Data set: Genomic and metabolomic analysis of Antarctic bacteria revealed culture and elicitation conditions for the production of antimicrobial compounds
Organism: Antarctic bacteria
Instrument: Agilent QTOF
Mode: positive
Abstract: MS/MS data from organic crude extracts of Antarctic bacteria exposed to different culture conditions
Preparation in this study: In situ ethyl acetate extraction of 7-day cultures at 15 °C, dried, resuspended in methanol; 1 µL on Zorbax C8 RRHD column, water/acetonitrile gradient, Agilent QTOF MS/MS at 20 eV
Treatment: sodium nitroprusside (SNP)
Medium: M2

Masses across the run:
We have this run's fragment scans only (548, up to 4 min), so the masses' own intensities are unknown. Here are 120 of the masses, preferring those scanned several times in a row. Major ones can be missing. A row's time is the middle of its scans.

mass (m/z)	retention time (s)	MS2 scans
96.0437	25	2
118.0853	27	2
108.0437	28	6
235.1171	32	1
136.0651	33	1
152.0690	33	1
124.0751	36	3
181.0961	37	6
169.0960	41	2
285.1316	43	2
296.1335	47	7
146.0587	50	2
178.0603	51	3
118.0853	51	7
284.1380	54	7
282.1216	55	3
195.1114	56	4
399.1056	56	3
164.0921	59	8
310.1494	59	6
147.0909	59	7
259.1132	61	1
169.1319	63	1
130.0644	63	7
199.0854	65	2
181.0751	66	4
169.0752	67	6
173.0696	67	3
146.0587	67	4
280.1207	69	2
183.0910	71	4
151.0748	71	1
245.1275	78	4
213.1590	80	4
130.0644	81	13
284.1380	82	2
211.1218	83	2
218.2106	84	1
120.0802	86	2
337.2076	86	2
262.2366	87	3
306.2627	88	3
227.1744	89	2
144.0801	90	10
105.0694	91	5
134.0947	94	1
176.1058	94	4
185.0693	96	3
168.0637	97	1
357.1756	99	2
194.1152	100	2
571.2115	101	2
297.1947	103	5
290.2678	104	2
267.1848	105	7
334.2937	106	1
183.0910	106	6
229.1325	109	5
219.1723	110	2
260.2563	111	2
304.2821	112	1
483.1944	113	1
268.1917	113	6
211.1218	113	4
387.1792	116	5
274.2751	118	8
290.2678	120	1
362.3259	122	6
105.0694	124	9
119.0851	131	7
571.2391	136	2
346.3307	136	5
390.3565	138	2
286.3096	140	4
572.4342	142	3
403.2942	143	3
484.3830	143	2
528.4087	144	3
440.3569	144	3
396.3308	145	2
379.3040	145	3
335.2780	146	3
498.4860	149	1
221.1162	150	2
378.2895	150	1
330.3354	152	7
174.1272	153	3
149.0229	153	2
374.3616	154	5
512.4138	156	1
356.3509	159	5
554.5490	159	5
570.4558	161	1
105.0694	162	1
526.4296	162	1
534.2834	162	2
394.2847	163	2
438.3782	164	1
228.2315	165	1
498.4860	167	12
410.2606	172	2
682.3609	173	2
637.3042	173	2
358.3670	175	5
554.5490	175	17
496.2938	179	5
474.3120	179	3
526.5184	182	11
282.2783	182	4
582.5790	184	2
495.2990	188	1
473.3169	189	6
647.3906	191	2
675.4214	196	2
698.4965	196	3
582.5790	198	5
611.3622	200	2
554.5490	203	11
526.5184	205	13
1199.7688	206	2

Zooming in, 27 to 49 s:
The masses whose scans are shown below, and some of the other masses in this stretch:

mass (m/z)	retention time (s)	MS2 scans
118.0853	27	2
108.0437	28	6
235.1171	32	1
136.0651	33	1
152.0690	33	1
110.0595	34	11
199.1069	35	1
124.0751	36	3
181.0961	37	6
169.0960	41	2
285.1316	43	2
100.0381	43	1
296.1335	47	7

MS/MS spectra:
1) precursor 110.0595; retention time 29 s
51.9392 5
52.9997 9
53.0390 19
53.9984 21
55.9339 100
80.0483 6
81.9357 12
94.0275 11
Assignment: C6H8NO+; most likely C6H7NO as [M+H]+. No structure assigned. Much of the strong signal is not assigned to this ion.

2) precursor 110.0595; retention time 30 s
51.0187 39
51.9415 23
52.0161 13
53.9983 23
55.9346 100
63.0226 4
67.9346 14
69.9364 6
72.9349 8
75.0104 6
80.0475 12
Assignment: Ion formula C6H8NO+; adduct and structure open. This scan alone may not settle the call. Much of the strong signal is not assigned to this ion.

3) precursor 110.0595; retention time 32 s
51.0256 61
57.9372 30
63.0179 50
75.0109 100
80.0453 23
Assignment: Ion formula probably C6H8NO+. Much of the strong signal is not assigned to this ion.

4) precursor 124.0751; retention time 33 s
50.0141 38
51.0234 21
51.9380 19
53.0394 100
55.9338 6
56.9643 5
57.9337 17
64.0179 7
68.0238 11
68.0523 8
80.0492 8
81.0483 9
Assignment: Ion formula C7H10NO+; adduct and structure open. Estimated probability 1.00.
Assigned peaks:
  80.0492 C5H6N+ loss of C2H4O
  64.0179 C4H2N+ loss of C3H8O
  53.0394 C4H5+ loss of C3H5NO
  51.0234 C4H3+ loss of C3H7NO

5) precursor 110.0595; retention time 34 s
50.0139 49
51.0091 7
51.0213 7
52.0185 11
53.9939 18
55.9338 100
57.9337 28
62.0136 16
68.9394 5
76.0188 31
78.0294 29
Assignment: Ion formula C6H8NO+; adduct and structure open. This scan alone may not settle the call. Much of the strong signal is not assigned to this ion.

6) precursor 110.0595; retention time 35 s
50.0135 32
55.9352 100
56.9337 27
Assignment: Ion formula probably C6H8NO+. Much of the strong signal is not assigned to this ion.

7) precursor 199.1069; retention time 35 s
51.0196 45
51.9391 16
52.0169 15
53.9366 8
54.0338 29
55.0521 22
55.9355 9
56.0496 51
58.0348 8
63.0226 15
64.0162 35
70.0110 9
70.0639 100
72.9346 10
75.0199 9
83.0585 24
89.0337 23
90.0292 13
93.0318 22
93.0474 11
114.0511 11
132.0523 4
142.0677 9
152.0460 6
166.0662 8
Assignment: C9H15N2O3+; most likely C9H14N2O3 as [M+H]+. No structure assigned. Estimated probability 0.83.
Assigned peaks:
  93.0318 C6H5O+
  89.0337 C2H5N2O2+
  83.0585 C4H7N2+
  70.0639 C4H8N+
  63.0226 C5H3+
  56.0496 C3H6N+
  54.0338 C3H4N+
  52.0169 C3H2N+

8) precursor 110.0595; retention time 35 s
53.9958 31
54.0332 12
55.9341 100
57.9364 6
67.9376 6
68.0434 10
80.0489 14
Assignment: C6H8NO+; most likely C6H7NO as [M+H]+. No structure assigned. Much of the strong signal is not assigned to this ion.

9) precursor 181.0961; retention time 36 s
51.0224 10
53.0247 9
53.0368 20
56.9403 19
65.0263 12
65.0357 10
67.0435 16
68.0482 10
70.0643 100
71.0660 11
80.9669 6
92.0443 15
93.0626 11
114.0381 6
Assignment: Ion formula probably C9H13N2O2+. Estimated probability 0.77.
Assigned peaks:
  70.0643 C4H8N+
  68.0482 C4H6N+
  53.0368 C4H5+
  51.0224 C4H3+

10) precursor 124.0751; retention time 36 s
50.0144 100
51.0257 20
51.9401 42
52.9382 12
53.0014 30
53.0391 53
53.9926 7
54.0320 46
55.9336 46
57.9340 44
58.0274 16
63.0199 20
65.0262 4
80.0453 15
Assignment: Ion formula probably C7H10NO+. Estimated probability 0.75.
Assigned peaks:
  58.0274 C2H4NO+ loss of C5H6
  54.0320 C3H4N+ loss of C4H6O
  53.0391 C4H5+ loss of C3H5NO
  53.0014 C3HO+ loss of C4H9N

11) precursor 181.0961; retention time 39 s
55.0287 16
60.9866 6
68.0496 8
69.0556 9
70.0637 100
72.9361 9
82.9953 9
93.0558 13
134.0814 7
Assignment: Ion formula probably C9H13N2O2+. Estimated probability 0.69.
Assigned peaks:
  70.0637 C4H8N+
  68.0496 C4H6N+
  55.0287 C2H3N2+

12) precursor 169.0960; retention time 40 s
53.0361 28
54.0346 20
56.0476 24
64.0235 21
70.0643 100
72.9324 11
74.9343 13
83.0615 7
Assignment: C8H13N2O2+; most likely C8H12N2O2 as [M+H]+. No structure assigned. Estimated probability 0.87.
Assigned peaks:
  83.0615 C4H7N2+ loss of C4H6O2
  70.0643 C4H8N+ loss of C4H5NO2
  54.0346 C3H4N+

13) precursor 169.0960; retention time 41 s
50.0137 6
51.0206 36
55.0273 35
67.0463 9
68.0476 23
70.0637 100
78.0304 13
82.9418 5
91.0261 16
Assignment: C8H13N2O2+; most likely C8H12N2O2 as [M+H]+. No structure assigned. Estimated probability 0.73.
Assigned peaks:
  70.0637 C4H8N+ loss of C4H5NO2
  68.0476 C4H6N+
  55.0273 C2H3N2+

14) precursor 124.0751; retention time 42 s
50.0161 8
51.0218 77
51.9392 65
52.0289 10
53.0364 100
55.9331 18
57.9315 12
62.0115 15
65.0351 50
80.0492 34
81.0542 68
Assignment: Ion formula C7H10NO+; adduct and structure open. This scan alone may not settle the call. Much of the strong signal is not assigned to this ion.

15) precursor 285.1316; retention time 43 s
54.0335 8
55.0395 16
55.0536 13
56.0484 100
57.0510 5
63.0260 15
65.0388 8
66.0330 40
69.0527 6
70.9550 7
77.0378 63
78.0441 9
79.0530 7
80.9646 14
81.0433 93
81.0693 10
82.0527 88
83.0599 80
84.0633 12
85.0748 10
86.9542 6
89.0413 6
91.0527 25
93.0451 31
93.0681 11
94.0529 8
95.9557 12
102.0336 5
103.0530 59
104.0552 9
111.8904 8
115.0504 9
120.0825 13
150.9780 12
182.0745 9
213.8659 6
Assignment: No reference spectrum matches. No formula scored well. Mass differences fit C8H13NO5 to 82.0527. Low-mass fragments fit 102.0336 C7H4N+, 85.0748 C4H9N2+, 65.0388 C5H5+, 56.0484 C3H6N+, 55.0536 C4H7+, 54.0335 C3H4N+.

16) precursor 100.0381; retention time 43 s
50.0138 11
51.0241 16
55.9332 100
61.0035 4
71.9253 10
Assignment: Ion formula C4H6NO2+; adduct and structure open. This scan alone may not settle the call. Much of the strong signal is not assigned to this ion.

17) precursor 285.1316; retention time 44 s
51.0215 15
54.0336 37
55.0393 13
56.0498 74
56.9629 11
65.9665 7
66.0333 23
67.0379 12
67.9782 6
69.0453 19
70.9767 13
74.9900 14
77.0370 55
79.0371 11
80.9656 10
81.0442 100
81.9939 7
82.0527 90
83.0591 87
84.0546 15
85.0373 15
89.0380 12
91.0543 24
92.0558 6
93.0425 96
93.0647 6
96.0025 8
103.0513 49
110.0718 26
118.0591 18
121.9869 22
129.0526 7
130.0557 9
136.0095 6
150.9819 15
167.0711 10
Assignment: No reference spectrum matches. No formula scored well. Mass differences fit C8H13NO5 to 82.0527. Low-mass fragments fit 91.0543 C7H7+, 79.0371 C2H7O3+, 69.0453 C3H5N2+, 56.0498 C3H6N+, 54.0336 C3H4N+. Possible markers: 91.0543 (benzyl or tropylium).

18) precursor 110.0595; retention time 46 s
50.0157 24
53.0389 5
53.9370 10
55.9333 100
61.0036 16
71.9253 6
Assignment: Ion formula C6H8NO+; adduct and structure open. Much of the strong signal is not assigned to this ion.

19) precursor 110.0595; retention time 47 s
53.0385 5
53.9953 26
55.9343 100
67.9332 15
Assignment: Ion formula C6H8NO+; adduct and structure open. This scan alone may not settle the call. Much of the strong signal is not assigned to this ion.

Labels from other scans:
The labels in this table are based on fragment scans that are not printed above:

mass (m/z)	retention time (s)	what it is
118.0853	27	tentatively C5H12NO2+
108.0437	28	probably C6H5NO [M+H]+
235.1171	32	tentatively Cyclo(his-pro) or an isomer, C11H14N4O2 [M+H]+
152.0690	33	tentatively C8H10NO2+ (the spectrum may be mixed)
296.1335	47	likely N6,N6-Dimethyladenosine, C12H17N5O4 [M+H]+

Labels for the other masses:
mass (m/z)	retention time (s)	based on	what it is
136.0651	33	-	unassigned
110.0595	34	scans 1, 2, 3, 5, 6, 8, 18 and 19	probably C6H7NO [M+H]+ (the spectrum may be mixed)
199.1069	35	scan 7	probably C9H14N2O3 [M+H]+
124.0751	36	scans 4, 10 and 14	C7H10NO+
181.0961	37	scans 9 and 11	tentatively C9H13N2O2+
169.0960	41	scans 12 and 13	probably C8H12N2O2 [M+H]+
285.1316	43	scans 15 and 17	unassigned
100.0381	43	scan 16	probably C4H6NO2+ (the spectrum may be mixed)